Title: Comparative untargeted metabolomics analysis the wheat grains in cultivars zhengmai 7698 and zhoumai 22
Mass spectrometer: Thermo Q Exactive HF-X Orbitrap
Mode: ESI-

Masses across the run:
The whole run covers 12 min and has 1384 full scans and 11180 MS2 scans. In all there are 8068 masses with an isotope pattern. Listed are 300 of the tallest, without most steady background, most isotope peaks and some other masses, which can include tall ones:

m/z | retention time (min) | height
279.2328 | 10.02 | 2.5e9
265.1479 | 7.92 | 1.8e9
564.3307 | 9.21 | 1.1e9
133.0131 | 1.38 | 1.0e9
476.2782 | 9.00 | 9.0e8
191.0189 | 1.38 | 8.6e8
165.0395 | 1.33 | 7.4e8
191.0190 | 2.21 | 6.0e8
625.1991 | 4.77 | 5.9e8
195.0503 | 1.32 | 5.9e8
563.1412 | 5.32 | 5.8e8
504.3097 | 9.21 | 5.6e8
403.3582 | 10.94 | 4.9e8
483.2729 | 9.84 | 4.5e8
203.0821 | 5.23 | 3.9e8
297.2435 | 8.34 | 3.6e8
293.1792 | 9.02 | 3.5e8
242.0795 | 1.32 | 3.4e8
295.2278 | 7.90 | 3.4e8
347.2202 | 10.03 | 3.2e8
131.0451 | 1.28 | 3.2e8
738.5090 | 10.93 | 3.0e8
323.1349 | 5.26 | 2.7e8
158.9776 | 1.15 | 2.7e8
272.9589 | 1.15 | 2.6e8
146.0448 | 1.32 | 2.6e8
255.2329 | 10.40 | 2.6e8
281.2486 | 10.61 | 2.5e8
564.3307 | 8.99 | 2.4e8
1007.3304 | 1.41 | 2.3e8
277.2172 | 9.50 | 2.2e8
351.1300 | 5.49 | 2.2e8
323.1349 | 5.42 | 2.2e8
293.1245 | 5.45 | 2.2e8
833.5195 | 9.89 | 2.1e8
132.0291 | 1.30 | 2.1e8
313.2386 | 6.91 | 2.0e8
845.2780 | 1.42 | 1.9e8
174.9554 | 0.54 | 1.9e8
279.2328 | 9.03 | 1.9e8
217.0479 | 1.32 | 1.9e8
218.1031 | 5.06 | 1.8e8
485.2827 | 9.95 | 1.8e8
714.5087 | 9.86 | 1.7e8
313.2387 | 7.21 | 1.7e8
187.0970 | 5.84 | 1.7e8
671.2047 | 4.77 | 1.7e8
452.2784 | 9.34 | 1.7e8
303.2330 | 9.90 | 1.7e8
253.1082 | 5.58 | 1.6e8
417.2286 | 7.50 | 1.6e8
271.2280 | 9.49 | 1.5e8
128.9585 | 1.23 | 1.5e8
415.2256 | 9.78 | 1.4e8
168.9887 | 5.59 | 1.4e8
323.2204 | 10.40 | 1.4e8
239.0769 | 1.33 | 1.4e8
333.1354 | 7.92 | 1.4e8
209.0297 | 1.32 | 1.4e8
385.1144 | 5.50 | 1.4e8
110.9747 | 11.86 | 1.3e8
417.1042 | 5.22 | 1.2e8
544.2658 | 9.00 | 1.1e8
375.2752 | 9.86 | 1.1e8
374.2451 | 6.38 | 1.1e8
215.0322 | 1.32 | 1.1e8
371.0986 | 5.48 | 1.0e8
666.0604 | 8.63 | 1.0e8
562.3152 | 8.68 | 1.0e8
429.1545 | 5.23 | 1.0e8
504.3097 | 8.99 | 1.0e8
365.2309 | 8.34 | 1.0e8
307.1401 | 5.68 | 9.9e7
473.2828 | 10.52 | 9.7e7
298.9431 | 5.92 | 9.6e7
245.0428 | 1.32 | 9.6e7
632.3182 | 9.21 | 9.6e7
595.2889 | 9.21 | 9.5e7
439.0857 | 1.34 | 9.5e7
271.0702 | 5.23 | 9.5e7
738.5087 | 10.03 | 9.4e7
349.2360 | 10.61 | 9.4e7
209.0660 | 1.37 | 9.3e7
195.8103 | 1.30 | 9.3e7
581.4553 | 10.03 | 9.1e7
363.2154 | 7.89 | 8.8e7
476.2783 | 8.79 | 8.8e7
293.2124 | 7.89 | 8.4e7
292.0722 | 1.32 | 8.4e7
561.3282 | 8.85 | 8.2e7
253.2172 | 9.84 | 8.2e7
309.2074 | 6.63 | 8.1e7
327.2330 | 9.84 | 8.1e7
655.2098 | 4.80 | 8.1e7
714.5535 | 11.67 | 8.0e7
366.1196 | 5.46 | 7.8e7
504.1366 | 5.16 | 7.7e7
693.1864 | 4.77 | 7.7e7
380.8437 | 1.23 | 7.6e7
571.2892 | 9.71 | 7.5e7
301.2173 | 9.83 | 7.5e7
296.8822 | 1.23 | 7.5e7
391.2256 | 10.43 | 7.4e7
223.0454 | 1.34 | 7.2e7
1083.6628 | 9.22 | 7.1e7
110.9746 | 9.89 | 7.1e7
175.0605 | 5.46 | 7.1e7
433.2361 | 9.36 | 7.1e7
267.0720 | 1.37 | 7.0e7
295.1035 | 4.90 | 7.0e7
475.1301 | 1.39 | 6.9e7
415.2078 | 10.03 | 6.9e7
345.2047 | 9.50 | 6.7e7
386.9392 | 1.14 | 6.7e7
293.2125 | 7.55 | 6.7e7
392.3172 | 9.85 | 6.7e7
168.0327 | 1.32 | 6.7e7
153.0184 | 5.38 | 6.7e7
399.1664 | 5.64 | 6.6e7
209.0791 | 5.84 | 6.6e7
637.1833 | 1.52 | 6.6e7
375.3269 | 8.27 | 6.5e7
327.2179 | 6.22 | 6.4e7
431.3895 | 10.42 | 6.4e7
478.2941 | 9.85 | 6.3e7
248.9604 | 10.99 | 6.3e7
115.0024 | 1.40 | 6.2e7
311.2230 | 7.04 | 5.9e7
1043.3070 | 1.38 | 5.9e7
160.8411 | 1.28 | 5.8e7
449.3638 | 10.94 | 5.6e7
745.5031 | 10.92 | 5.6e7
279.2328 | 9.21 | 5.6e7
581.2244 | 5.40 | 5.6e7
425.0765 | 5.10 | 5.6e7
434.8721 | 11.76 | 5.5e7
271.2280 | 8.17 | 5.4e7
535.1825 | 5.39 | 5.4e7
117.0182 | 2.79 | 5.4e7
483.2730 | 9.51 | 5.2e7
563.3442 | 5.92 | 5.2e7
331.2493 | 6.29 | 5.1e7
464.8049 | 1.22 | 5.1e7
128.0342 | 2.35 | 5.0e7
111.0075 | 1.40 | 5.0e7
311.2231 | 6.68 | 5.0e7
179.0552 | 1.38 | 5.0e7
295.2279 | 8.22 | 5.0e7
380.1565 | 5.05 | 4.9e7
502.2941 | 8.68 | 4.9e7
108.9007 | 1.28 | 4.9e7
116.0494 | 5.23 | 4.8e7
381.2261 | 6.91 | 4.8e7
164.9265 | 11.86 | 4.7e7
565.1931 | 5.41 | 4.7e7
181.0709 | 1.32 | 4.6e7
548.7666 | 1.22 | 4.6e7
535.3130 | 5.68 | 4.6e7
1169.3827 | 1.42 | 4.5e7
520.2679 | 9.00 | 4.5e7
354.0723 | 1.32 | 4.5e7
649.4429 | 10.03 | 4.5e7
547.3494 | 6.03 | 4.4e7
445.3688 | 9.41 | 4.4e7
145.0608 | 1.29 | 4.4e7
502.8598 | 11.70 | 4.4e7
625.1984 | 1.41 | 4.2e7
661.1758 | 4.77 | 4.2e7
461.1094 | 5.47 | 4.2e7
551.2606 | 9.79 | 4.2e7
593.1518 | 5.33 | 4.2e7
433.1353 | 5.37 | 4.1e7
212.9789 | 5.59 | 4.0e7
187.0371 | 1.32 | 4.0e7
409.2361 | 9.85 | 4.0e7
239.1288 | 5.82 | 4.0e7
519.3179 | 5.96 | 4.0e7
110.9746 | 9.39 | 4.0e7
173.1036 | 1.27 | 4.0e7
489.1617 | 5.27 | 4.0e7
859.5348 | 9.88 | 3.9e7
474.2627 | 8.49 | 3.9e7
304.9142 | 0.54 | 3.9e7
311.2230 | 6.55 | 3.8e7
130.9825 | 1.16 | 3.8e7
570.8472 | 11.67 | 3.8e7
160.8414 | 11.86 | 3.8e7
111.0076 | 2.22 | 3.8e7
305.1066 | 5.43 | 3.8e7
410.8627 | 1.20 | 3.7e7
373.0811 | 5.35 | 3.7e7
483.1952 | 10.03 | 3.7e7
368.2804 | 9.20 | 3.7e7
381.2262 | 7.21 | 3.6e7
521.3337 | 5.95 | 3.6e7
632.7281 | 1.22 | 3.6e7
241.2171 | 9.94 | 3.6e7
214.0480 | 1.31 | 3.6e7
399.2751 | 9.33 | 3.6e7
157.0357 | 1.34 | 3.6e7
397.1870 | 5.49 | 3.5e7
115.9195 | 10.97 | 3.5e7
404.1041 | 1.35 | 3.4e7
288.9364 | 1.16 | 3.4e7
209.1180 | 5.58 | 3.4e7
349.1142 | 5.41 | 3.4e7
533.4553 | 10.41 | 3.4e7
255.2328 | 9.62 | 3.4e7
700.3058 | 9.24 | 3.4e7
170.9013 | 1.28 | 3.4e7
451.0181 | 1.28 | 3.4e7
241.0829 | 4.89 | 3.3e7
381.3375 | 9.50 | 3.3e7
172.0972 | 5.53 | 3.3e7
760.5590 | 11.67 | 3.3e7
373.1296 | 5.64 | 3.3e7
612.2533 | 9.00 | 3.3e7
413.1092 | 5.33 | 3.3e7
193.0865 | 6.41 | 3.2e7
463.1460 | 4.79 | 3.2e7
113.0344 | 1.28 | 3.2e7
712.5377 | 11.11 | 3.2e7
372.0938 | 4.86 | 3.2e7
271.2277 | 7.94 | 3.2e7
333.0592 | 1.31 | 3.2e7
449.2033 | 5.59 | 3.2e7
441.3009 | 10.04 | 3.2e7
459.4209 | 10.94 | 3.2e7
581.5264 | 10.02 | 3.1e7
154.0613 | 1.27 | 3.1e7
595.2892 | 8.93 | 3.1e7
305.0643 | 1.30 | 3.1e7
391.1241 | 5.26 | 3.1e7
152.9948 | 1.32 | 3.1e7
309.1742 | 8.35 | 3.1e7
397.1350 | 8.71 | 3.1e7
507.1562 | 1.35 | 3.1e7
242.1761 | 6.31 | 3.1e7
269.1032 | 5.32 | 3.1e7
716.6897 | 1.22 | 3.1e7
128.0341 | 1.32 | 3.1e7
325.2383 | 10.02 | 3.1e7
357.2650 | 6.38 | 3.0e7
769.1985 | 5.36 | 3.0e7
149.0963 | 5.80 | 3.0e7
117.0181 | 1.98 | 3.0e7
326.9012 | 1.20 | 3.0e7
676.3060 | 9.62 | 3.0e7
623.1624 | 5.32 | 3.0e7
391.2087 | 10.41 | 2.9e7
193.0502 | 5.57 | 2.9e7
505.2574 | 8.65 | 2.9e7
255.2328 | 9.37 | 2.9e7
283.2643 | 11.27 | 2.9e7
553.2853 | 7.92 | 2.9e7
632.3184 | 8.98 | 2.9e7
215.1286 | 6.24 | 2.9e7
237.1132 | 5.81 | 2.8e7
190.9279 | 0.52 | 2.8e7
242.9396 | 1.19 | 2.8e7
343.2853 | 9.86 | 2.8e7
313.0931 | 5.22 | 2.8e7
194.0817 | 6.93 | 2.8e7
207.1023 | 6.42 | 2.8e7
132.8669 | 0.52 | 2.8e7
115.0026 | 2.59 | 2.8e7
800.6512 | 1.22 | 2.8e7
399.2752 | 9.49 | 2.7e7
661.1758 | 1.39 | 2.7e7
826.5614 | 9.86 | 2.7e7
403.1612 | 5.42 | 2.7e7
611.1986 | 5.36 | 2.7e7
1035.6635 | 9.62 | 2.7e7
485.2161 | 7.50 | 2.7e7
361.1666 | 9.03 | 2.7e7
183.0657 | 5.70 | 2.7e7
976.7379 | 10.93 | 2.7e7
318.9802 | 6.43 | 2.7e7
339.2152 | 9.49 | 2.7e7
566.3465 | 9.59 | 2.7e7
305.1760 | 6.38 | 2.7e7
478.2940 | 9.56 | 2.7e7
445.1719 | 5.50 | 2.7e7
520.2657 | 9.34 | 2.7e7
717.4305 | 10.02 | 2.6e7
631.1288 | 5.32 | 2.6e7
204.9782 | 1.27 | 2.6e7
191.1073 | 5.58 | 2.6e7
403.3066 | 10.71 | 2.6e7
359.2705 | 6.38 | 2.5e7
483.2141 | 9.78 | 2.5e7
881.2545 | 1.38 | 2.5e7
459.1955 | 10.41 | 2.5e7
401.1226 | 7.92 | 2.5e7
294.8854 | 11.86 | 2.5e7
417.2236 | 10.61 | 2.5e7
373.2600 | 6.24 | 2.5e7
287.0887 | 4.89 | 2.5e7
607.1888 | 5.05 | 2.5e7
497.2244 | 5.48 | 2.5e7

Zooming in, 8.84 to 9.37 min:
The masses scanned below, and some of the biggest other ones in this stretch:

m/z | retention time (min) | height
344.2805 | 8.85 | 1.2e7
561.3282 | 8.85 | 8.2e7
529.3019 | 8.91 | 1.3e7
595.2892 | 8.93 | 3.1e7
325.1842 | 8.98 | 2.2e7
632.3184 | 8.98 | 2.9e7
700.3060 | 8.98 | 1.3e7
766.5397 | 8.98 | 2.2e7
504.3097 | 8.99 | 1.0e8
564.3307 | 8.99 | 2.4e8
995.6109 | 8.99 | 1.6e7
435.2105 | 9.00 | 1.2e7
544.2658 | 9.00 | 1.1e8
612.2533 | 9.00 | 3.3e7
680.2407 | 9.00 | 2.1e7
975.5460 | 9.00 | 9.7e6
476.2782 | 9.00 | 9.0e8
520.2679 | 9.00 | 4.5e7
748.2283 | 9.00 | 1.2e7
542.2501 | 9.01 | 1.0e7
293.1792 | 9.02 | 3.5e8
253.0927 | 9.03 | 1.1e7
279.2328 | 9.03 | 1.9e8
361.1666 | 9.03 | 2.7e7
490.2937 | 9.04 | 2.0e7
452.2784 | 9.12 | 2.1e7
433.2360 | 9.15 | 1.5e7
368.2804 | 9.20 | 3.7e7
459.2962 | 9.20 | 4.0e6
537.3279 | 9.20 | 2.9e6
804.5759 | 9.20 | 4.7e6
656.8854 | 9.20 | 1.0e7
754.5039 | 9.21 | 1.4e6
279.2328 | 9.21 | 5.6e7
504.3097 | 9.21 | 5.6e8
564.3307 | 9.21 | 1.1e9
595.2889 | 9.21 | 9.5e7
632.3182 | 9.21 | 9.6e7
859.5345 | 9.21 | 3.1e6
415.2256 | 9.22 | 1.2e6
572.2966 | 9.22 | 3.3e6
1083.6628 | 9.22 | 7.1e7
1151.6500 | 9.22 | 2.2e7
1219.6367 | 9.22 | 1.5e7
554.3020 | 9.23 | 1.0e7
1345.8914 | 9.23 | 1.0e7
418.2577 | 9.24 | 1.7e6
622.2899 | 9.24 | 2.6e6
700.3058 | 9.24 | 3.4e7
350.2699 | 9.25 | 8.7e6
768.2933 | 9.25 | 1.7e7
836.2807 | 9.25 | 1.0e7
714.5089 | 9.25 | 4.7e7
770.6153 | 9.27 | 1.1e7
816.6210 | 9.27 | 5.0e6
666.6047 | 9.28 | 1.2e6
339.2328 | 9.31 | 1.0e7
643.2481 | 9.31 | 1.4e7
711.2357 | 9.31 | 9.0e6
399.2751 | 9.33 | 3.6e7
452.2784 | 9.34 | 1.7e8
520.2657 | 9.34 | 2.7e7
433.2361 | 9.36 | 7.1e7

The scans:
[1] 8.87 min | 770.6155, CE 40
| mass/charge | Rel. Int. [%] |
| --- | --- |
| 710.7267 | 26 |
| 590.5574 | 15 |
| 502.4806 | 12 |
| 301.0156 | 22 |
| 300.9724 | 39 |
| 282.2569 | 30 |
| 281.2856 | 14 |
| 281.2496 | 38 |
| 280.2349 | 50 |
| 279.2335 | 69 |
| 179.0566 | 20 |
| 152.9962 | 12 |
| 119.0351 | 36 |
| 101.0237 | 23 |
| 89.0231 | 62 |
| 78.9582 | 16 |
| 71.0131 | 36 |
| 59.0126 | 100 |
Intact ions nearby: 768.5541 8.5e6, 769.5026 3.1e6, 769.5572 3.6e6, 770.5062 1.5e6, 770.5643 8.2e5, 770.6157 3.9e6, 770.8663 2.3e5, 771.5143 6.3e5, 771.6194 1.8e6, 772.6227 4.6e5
Probably HexCer 38:1;O3, C44H85NO9, as [M-H]-.

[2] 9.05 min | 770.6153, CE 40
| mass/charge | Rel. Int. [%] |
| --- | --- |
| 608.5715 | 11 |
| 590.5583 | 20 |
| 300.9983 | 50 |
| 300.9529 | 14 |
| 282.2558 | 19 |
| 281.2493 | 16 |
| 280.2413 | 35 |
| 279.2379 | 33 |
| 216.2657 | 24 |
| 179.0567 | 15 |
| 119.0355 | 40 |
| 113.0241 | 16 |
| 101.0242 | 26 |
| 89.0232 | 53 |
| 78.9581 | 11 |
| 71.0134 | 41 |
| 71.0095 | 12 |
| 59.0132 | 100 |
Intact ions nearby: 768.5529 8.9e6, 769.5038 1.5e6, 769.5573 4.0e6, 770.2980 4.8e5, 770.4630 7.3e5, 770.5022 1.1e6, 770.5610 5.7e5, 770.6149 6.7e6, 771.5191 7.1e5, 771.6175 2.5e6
Probably HexCer 38:1;O3, C44H85NO9, as [M-H]-. Estimated probability 0.85.
Assigned peaks: 179.0567: C9H9NO3-• | 113.0241: C5H5O3- | 101.0242: C4H5O3- | 89.0232: C3H5O3- | 71.0134: C3H3O2- | 59.0132: C2H3O2-

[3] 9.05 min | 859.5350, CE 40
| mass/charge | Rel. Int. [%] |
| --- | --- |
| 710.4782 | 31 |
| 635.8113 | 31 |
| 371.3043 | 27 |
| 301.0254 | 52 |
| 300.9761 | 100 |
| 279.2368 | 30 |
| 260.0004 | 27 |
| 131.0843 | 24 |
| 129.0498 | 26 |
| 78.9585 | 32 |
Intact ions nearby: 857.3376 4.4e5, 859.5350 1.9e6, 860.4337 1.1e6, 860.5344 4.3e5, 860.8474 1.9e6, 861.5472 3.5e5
Best ion formula, uncertain: C45H80O13P-.

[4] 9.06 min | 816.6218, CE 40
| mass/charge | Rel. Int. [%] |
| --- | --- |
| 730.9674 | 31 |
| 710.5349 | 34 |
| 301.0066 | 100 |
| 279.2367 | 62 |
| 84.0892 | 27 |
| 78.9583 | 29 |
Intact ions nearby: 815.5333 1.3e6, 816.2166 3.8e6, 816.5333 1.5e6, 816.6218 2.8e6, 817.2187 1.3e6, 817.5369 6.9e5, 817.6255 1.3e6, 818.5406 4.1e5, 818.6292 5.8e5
Appears at about the same time as scan 1, and the two masses fit one molecule, C44H85NO9, as [M-H]- there and [M+HCOO]- here. That would make the ion C45H86NO11-.

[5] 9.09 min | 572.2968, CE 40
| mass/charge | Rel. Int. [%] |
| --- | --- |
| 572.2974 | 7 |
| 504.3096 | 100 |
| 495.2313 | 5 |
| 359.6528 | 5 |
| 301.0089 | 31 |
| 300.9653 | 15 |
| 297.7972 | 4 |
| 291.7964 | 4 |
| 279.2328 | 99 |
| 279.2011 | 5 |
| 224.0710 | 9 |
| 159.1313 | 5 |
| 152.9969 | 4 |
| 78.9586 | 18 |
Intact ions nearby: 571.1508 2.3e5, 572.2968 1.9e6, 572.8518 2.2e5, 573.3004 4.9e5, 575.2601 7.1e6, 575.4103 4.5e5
Best ion formula, uncertain: C26H48NNaO9P-. Another ion of the same compound would help confirm this.

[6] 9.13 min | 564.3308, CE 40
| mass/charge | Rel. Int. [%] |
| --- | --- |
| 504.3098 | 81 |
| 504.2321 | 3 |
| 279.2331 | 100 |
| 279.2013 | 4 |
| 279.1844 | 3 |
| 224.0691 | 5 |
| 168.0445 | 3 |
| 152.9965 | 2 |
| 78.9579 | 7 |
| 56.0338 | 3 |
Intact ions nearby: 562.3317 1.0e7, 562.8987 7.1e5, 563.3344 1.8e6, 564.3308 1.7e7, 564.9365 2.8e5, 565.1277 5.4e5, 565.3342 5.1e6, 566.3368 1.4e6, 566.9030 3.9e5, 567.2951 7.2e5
Best ion formula, uncertain: C27H51NO9P-. Another ion of the same compound would help confirm this.

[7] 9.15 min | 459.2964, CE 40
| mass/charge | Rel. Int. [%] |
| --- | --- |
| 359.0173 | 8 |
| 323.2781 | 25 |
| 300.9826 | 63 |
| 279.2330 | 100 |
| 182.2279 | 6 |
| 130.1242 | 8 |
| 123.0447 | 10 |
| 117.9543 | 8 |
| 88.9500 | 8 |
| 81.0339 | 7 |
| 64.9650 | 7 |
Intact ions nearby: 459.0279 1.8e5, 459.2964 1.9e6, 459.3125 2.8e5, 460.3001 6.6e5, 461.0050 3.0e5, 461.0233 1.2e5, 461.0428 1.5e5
Best ion formula, uncertain: C24H43O8-. This scan alone may not settle the call.

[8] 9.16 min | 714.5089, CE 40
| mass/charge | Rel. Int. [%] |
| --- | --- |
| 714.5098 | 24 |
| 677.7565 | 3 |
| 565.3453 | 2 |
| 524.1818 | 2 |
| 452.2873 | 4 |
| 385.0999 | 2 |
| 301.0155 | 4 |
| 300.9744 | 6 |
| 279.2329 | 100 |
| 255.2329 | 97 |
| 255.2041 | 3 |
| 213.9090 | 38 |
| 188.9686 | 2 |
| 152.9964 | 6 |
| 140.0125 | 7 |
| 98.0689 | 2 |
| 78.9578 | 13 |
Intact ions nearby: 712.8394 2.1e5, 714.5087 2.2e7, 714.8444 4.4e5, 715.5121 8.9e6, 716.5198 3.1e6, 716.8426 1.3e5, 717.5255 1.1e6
The ion is C39H73NO8P-. This scan alone may not settle the call.

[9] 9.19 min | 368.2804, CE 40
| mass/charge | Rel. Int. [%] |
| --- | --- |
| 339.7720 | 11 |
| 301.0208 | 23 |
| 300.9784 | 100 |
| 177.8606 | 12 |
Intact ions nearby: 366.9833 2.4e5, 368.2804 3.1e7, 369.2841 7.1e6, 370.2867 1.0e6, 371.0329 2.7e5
Best ion formula, uncertain: C21H38NO4-. Another ion of the same compound would help confirm this. Some main peaks are unassigned, so the spectrum may be mixed.

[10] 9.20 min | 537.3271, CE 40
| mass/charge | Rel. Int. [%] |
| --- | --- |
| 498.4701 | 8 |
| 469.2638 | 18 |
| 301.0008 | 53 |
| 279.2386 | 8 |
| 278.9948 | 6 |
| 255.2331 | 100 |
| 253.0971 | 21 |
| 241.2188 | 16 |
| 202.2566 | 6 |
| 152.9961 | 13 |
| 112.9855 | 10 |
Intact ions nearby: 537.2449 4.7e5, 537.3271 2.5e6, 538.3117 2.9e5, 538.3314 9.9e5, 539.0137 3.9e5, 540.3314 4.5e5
Best ion formula, uncertain: C26H49O11-. This scan alone may not settle the call.

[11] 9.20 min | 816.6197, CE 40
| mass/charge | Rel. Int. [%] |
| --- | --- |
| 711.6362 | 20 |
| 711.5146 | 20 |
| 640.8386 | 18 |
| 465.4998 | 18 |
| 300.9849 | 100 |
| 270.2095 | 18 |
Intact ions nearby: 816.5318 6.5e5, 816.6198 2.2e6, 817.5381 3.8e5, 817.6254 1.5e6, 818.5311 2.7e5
This mass peaks at the same time as that of scan 1, and together they fit one molecule, C44H85NO9, as [M-H]- there and [M+HCOO]- here. So this ion is probably C45H86NO11-.

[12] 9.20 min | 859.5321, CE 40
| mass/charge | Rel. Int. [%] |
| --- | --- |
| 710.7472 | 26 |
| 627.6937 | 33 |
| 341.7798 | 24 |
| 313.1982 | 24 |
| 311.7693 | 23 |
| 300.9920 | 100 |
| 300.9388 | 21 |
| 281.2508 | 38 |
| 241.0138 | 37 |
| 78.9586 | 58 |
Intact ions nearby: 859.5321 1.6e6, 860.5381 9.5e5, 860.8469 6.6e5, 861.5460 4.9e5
The ion is C45H80O13P-. This scan alone may not settle the call.

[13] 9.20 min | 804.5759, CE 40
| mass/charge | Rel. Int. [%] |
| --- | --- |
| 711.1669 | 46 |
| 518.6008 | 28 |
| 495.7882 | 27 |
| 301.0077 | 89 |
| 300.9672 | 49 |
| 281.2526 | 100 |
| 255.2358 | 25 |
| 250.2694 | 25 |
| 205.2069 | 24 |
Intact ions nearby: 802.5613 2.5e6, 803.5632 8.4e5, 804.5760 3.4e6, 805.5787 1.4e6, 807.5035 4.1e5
The ion is C43H83NO10P-. Some main peaks are unassigned, so the spectrum may be mixed.

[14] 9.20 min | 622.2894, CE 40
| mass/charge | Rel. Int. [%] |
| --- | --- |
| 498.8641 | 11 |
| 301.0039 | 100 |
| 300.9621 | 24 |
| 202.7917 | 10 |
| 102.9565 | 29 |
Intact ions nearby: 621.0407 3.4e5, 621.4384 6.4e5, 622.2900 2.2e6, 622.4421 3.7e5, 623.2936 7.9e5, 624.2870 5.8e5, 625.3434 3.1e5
Best ion formula, uncertain: C27H51ClNNaO9P-. Another ion of the same compound would help confirm this.

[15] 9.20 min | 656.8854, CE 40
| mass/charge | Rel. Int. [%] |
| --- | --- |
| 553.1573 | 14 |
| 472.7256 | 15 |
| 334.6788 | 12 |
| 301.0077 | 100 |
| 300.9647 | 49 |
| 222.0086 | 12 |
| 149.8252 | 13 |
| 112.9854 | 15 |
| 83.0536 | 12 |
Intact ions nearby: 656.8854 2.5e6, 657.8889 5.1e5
Likely inorganic or metal-containing ion. Estimated probability 0.80.

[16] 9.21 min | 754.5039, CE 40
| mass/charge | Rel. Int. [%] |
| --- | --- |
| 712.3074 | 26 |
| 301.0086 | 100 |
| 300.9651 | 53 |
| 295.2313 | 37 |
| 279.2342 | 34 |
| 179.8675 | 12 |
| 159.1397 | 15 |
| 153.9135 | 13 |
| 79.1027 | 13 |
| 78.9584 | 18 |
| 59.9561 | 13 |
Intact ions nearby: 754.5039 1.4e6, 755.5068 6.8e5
Best ion formula, uncertain: C41H73NO9P-.

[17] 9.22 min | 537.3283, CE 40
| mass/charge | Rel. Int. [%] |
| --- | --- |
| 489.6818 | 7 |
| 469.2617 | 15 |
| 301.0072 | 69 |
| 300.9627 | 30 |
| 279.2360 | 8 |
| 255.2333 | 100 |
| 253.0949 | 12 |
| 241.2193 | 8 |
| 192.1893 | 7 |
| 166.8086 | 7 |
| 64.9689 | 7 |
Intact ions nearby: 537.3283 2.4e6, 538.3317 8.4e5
Best ion formula, uncertain: C26H49O11-. This scan alone may not settle the call.

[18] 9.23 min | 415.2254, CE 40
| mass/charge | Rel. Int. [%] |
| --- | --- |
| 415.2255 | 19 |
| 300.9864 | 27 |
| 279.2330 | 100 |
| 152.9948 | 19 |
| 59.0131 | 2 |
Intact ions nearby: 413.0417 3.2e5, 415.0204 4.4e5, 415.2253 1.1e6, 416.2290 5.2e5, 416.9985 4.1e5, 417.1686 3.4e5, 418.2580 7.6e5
The ion is C21H36O6P-. Another ion of the same compound would help confirm this.

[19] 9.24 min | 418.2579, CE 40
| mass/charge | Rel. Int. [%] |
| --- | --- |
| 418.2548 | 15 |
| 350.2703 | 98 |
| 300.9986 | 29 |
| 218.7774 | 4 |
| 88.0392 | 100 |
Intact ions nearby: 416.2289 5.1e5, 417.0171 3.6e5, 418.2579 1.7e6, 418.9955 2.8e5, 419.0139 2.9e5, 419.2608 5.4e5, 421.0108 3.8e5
Best ion formula, uncertain: C22H37NNaO5-. Another ion of the same compound would help confirm this.

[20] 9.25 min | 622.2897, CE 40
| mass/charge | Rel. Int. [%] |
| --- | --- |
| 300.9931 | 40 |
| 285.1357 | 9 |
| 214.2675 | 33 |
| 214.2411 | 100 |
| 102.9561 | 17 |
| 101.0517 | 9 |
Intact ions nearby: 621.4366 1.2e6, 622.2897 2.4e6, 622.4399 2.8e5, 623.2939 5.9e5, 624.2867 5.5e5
Best ion formula, uncertain: C27H51ClNNaO9P-. Another ion of the same compound would help confirm this. Some main peaks are unassigned, so the spectrum may be mixed.

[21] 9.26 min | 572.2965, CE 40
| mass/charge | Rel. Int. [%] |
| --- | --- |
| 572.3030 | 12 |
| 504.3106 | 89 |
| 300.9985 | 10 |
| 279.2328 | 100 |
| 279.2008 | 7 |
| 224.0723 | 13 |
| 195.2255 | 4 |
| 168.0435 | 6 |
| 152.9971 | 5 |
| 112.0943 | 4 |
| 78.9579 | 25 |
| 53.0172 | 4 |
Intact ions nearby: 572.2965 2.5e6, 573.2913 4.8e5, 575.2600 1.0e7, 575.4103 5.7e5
Best ion formula, uncertain: C26H48NNaO9P-. Another ion of the same compound would help confirm this.

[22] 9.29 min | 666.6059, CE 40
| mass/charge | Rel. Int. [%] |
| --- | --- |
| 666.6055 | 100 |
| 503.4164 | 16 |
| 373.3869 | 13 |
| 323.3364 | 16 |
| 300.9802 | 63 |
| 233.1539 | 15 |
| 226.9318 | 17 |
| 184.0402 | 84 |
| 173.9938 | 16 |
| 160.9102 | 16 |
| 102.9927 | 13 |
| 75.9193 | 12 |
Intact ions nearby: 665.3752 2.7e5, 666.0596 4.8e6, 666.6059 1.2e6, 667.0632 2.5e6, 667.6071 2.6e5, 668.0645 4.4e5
Best ion formula, uncertain: C41H80NO5-. This scan alone may not settle the call. The spectrum may be mixed.

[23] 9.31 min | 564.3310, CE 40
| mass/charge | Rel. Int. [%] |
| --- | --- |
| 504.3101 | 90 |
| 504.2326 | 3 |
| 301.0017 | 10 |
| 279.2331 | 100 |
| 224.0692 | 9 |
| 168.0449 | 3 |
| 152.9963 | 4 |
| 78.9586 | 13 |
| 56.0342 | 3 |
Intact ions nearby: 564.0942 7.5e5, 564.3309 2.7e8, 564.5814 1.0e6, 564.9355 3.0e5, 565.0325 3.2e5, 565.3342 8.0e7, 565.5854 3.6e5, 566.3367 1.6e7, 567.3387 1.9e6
Best ion formula, uncertain: C27H51NO9P-. Another ion of the same compound would help confirm this.

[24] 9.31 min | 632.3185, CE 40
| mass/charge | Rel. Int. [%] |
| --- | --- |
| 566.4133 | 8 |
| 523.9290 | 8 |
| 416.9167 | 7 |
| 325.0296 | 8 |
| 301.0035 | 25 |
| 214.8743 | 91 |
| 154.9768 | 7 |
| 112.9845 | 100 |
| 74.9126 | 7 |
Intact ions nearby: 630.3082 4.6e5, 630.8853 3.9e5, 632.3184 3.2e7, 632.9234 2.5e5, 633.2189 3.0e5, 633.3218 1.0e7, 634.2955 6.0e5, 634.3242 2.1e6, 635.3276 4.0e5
The ion is C28H52NNaO11P-. Another ion of the same compound would help confirm this.

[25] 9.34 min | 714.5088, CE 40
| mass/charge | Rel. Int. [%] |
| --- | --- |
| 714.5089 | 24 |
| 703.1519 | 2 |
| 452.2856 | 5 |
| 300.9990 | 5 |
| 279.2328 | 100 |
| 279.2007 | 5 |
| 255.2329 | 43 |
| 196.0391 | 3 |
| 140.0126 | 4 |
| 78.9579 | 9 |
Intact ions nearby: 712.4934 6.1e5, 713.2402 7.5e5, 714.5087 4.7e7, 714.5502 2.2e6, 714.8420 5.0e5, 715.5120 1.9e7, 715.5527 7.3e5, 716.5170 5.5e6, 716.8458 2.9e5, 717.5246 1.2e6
The ion is C39H73NO8P-.

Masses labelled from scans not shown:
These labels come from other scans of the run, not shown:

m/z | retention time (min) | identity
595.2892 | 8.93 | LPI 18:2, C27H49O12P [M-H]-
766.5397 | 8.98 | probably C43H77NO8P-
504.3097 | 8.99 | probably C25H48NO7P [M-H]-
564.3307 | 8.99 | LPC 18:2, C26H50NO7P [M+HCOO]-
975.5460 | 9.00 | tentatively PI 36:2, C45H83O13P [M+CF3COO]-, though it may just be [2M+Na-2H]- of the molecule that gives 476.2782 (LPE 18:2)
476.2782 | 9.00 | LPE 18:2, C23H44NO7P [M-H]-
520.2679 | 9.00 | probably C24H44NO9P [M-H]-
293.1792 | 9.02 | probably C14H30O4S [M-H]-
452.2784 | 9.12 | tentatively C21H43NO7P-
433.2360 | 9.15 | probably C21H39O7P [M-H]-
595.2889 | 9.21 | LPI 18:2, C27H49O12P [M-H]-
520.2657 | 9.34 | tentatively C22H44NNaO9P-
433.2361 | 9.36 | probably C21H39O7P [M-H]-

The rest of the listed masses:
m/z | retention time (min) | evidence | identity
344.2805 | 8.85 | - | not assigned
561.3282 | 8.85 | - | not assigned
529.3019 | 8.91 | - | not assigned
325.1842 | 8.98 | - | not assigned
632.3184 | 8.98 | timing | probably [M+HCOO+HCOONa]- of the molecule that gives 564.3307 (LPC 18:2)
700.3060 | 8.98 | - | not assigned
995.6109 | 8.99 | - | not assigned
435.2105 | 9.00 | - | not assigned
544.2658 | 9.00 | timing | probably [M-H+HCOONa]- of the molecule that gives 476.2782 (LPE 18:2)
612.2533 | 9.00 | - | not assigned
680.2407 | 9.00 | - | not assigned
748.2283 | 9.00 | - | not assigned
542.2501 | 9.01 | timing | probably [M+Na-2H]- of the molecule that gives 520.2679 (C24H44NO9P)
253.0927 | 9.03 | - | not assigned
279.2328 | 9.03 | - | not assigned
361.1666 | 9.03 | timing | probably [M-H+HCOONa]- of the molecule that gives 293.1792 (C14H30O4S)
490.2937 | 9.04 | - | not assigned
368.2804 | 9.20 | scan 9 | tentatively C21H38NO4- (the spectrum may be mixed)
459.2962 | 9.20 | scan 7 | tentatively C24H43O8-
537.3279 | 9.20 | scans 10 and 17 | tentatively C26H49O11-
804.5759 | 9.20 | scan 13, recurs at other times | probably C43H83NO10P- (the spectrum may be mixed) (perhaps background, or a peak's tail)
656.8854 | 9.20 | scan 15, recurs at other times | probably an inorganic or metal-containing ion (perhaps background, or a peak's tail)
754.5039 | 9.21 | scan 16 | tentatively C41H73NO9P-
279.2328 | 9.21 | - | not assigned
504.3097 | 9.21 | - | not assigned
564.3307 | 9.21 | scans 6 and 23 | tentatively C27H51NO9P-
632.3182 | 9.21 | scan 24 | probably C28H52NNaO11P-
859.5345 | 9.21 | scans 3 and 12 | tentatively C45H80O13P-
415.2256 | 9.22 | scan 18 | probably C21H36O6P-
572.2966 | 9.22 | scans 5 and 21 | tentatively C26H48NNaO9P-
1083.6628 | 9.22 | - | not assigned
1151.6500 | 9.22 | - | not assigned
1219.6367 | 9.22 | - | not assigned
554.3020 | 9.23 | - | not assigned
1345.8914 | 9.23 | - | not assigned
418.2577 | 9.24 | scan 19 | tentatively C22H37NNaO5-
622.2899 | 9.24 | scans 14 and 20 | tentatively C27H51ClNNaO9P-
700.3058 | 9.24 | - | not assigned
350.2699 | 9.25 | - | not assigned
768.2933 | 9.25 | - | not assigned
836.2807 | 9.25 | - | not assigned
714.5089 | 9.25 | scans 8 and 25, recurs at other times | probably C39H73NO8P- (perhaps background, or a peak's tail)
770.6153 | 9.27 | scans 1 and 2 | likely HexCer 38:1;O3, C44H85NO9 [M-H]-
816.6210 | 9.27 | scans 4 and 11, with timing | probably [M+HCOO]- of the molecule that gives 770.6153 (likely HexCer 38:1;O3)
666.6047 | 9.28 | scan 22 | tentatively C41H80NO5- (the spectrum may be mixed)
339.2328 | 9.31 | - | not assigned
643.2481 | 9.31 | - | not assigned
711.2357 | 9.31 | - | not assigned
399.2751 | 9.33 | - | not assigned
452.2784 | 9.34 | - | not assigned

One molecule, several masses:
- At 8.99 min, 2 masses probably come from one molecule, LPC 18:2 (C26H50NO7P): 564.3307 [M+HCOO]- and 632.3184 [M+HCOO+HCOONa]-.
- At 9.00 min, 2 masses probably come from one molecule, LPE 18:2 (C23H44NO7P): 476.2782 [M-H]- and 544.2658 [M-H+HCOONa]-.
- At 9.00 min, 2 masses probably come from one molecule, C24H44NO9P: 520.2679 [M-H]- and 542.2501 [M+Na-2H]-.
- At 9.02 min, 2 masses probably come from one molecule, C14H30O4S: 293.1792 [M-H]- and 361.1666 [M-H+HCOONa]-.
- At 9.27 min, 2 masses probably come from one molecule, likely HexCer 38:1;O3 (C44H85NO9): 770.6153 [M-H]- and 816.6210 [M+HCOO]-.